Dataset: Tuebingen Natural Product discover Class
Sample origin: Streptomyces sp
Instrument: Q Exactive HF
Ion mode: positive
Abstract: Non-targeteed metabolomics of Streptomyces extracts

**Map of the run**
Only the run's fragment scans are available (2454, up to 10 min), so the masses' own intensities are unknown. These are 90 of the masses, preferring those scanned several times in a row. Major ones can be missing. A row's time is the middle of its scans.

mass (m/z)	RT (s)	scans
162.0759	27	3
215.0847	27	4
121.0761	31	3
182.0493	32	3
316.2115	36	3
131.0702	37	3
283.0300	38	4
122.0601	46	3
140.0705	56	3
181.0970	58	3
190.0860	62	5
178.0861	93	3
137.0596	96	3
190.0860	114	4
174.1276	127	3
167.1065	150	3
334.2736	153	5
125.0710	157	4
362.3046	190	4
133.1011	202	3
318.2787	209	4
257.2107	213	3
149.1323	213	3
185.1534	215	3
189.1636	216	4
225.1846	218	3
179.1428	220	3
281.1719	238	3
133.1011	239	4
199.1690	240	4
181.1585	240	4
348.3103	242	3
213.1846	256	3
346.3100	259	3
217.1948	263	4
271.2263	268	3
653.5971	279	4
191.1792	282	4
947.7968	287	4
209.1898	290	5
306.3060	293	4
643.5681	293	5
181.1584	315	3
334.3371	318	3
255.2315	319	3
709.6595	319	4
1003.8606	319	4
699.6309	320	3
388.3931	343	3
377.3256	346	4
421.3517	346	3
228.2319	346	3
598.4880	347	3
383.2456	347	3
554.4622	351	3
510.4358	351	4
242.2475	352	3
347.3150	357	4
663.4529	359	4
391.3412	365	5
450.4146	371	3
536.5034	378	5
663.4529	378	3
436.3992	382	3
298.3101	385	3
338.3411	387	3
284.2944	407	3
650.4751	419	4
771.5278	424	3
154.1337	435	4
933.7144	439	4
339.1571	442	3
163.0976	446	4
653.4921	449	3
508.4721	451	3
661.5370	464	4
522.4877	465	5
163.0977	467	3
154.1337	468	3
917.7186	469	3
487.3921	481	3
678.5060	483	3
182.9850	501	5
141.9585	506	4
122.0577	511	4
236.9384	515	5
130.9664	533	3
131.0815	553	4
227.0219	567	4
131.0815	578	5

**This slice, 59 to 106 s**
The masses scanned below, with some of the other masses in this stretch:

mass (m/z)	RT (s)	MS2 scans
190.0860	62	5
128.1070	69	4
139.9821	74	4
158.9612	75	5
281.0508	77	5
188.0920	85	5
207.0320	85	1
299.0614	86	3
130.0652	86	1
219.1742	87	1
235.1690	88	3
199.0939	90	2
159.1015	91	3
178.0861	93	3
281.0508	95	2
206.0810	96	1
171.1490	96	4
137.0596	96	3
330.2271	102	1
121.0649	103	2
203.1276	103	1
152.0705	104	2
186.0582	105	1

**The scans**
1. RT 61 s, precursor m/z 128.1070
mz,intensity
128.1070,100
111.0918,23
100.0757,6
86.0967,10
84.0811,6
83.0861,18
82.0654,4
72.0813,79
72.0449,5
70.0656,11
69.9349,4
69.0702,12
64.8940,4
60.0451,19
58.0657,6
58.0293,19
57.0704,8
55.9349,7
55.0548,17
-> Composition C7H14NO+; not identified further. Estimated probability 0.97.
Peak formulas, by exact mass:
m/z 55.0548 C4H7+ (C3H7NO lost)
m/z 57.0704 C4H9+ (C3H5NO lost)
m/z 58.0293 C2H4NO+ (C5H10 lost)
m/z 58.0657 C3H8N+ (C4H6O lost)
m/z 60.0451 C2H6NO+ (C5H8 lost)
m/z 69.0702 C5H9+ (C2H5NO lost)
m/z 70.0656 C4H8N+ (C3H6O lost)
m/z 72.0449 C3H6NO+ (C4H8 lost)
m/z 72.0813 C4H10N+ (C3H4O lost)
m/z 82.0654 C5H8N+ (C2H6O lost)
m/z 83.0861 C6H11+ (CH3NO lost)
m/z 84.0811 C5H10N+ (C2H4O lost)
m/z 86.0967 C5H12N+ (C2H2O lost)
m/z 100.0757 C5H10NO+ (C2H4 lost)
m/z 128.1070 precursor

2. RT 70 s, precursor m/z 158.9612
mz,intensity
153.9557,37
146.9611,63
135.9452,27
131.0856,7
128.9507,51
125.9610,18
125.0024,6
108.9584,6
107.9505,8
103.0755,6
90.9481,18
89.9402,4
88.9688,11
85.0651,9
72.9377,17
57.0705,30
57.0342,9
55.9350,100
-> Likely inorganic or metal-containing ion. Estimated probability 0.80.

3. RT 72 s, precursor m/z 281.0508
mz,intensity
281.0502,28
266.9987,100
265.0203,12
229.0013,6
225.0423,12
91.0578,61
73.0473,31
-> Likely siloxane background ion. Estimated probability 0.95.

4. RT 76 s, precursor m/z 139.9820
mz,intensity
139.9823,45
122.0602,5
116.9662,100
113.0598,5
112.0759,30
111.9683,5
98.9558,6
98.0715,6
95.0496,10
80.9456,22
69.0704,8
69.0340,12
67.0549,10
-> Likely inorganic or metal-containing ion. A better scan would help confirm this. Estimated probability 0.78.

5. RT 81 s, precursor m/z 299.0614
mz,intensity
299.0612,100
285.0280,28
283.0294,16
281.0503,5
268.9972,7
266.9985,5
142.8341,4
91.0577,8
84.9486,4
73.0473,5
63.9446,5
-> Likely metal adduct ion. Estimated probability 0.52.

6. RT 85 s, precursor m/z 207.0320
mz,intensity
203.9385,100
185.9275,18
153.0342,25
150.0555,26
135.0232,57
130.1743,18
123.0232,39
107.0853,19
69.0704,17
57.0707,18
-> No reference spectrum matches. No formula scored well. Small ions: 69.0704 C5H9+.

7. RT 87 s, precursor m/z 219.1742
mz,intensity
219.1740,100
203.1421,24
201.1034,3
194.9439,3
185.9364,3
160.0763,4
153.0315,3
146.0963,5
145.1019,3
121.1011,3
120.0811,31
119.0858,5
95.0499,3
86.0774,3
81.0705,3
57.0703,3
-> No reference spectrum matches. No formula scored well. Small ions: 146.0963 C10H12N+, 145.1019 C11H13+, 121.1011 C9H13+, 119.0858 C9H11+, 81.0705 C6H9+, 57.0703 C4H9+.

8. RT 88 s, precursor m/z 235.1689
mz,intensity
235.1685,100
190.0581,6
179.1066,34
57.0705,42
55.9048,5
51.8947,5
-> Ion C15H23O2+, likely [M+H]+ of C15H22O2; structure open. Estimated probability 0.92.
Structure candidates for C15H22O2 [M+H]+, most likely first:
3,5-Ditert-butyl-4-hydroxybenzaldehyde, CC(C)(C)c1cc(C=O)cc(C(C)(C)C)c1O: 0.38
3,5-Di-tert-butylsalicylaldehyde, CC(C)(C)c1cc(C=O)c(O)c(C(C)(C)C)c1: 0.06
something else: 0.56
Peak formulas, by exact mass:
m/z 57.0705 C4H9+
m/z 179.1066 C11H15O2+ (C4H8 lost)
m/z 235.1685 precursor

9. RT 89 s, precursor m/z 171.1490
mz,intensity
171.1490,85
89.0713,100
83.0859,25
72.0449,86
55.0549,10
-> Ion C9H19N2O+, likely [M+H]+ of C9H18N2O; structure open. Estimated probability 0.90.
Structure candidates for C9H18N2O [M+H]+, most likely first:
3-Cyclohexyl-1,1-dimethylurea, CN(C)C(=O)NC1CCCCC1: 0.28
something else: 0.72
Peak formulas, by exact mass:
m/z 55.0549 C4H7+
m/z 72.0449 C3H6NO+ (C6H13N lost)
m/z 83.0859 C6H11+ (C3H8N2O lost)
m/z 89.0713 C3H9N2O+ (C6H10 lost)
m/z 171.1490 precursor

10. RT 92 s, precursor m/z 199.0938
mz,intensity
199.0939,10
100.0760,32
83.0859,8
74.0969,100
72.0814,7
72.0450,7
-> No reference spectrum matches. No formula scored well. Small ions: 83.0859 C6H11+.

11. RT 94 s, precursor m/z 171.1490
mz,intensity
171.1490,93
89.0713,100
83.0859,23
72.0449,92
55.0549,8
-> Ion C9H19N2O+, likely [M+H]+ of C9H18N2O; structure open. Estimated probability 0.90.
Structure candidates for C9H18N2O [M+H]+, most likely first:
3-Cyclohexyl-1,1-dimethylurea, CN(C)C(=O)NC1CCCCC1: 0.28
something else: 0.72
Peak formulas, by exact mass:
m/z 55.0549 C4H7+
m/z 72.0449 C3H6NO+ (C6H13N lost)
m/z 83.0859 C6H11+ (C3H8N2O lost)
m/z 89.0713 C3H9N2O+ (C6H10 lost)
m/z 171.1490 precursor

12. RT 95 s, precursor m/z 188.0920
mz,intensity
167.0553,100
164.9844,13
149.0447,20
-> Likely siloxane background ion. Estimated probability 0.95.

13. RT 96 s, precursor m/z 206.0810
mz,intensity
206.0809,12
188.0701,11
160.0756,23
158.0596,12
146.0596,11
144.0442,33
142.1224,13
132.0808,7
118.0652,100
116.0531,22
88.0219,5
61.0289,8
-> [M+H]+ of C11H11NO3; best candidate, uncertain: 1-(3-indolyl)-2R,3-dihydroxypropan-1-one, O=C(c1c[nH]c2ccccc12)C(O)CO. Estimated probability 0.69.
Structure candidates for C11H11NO3 [M+H]+, most likely first:
1-(3-indolyl)-2R,3-dihydroxypropan-1-one, O=C(c1c[nH]c2ccccc12)C(O)CO: 0.69
something else: 0.31
Peak formulas, by exact mass:
m/z 61.0289 C2H5O2+
m/z 118.0652 C8H8N+ (C3H4O3 lost)
m/z 132.0808 C9H10N+ (C2H2O3 lost)
m/z 144.0442 C9H6NO+ (C2H6O2 lost)
m/z 146.0596 C9H8NO+ (C2H4O2 lost)
m/z 158.0596 C10H8NO+ (CH4O2 lost)
m/z 160.0756 C10H10NO+ (CH2O2 lost)
m/z 188.0701 C11H10NO2+ (H2O lost)
m/z 206.0809 precursor

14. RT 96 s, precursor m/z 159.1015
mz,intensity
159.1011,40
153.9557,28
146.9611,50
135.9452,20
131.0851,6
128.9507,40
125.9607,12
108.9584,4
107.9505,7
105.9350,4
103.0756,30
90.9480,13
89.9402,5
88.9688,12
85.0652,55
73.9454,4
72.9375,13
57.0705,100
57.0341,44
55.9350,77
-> Best ion formula, uncertain: C8H15O3+.

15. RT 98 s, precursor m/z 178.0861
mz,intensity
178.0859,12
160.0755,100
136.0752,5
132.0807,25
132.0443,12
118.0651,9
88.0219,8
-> Ion C10H12NO2+, likely [M+H]+ of C10H11NO2; structure open. Estimated probability 0.90.
Structure candidates for C10H11NO2 [M+H]+, most likely first:
3-(2-hydroxyethyl)-1,3-dihydroindol-2-one, O=C1Nc2ccccc2C1CCO: 0.09
3-hydroxy-1,3,4,5-tetrahydro-1-benzazepin-2-one, O=C1Nc2ccccc2CCC1O: 0.08
3a-Hydroxyfuroindoline, OC12CCOC1Nc1ccccc12: 0.04
CC1c2ccccc2NC(=O)C1O (in silico): 0.03
something else: 0.76
Peak formulas, by exact mass:
m/z 118.0651 C8H8N+ (C2H4O2 lost)
m/z 132.0443 C8H6NO+ (C2H6O lost)
m/z 132.0807 C9H10N+ (CH2O2 lost)
m/z 136.0752 C8H10NO+ (C2H2O lost)
m/z 160.0755 C10H10NO+ (H2O lost)
m/z 178.0859 precursor

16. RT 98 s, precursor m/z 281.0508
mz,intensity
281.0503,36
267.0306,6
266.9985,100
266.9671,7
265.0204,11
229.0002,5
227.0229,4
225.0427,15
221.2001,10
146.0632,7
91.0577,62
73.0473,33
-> Likely siloxane background ion. Estimated probability 0.95.

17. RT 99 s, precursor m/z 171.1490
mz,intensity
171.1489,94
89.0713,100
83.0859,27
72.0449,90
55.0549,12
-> Ion C9H19N2O+, likely [M+H]+ of C9H18N2O; structure open. Estimated probability 0.90.
Structure candidates for C9H18N2O [M+H]+, most likely first:
3-Cyclohexyl-1,1-dimethylurea, CN(C)C(=O)NC1CCCCC1: 0.28
something else: 0.72
Peak formulas, by exact mass:
m/z 55.0549 C4H7+
m/z 72.0449 C3H6NO+ (C6H13N lost)
m/z 83.0859 C6H11+ (C3H8N2O lost)
m/z 89.0713 C3H9N2O+ (C6H10 lost)
m/z 171.1489 precursor

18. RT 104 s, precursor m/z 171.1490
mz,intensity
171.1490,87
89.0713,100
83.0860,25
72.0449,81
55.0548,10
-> Ion C9H19N2O+, likely [M+H]+ of C9H18N2O; structure open. Estimated probability 0.90.
Structure candidates for C9H18N2O [M+H]+, most likely first:
3-Cyclohexyl-1,1-dimethylurea, CN(C)C(=O)NC1CCCCC1: 0.28
something else: 0.72
Peak formulas, by exact mass:
m/z 55.0548 C4H7+
m/z 72.0449 C3H6NO+ (C6H13N lost)
m/z 83.0860 C6H11+ (C3H8N2O lost)
m/z 89.0713 C3H9N2O+ (C6H10 lost)
m/z 171.1490 precursor

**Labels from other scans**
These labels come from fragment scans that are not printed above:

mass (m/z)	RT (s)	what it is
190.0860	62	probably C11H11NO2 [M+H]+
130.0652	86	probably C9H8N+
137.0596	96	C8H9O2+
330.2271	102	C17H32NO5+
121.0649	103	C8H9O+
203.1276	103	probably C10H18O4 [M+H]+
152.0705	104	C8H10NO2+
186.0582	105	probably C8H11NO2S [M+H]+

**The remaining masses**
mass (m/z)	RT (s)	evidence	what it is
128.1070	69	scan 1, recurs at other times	C7H14NO+ (perhaps background, or a peak's tail)
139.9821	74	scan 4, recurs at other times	probably an inorganic or metal-containing ion (perhaps background, or a peak's tail)
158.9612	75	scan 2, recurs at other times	probably an inorganic or metal-containing ion (perhaps background, or a peak's tail)
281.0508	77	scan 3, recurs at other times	probably a siloxane background ion (perhaps background, or a peak's tail)
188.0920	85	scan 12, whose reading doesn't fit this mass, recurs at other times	no label (perhaps background, or a peak's tail)
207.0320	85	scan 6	no label
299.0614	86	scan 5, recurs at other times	probably a metal adduct ion (perhaps background, or a peak's tail)
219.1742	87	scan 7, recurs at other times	no label (perhaps background, or a peak's tail)
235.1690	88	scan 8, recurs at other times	probably C15H22O2 [M+H]+ (perhaps background, or a peak's tail)
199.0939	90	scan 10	no label
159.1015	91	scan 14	tentatively C8H15O3+
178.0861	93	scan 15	probably C10H11NO2 [M+H]+
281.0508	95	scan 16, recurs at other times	probably a siloxane background ion (perhaps background, or a peak's tail)
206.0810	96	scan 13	tentatively 1-(3-indolyl)-2R,3-dihydroxypropan-1-one, C11H11NO3 [M+H]+
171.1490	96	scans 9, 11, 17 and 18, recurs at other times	probably C9H18N2O [M+H]+ (perhaps background, or a peak's tail)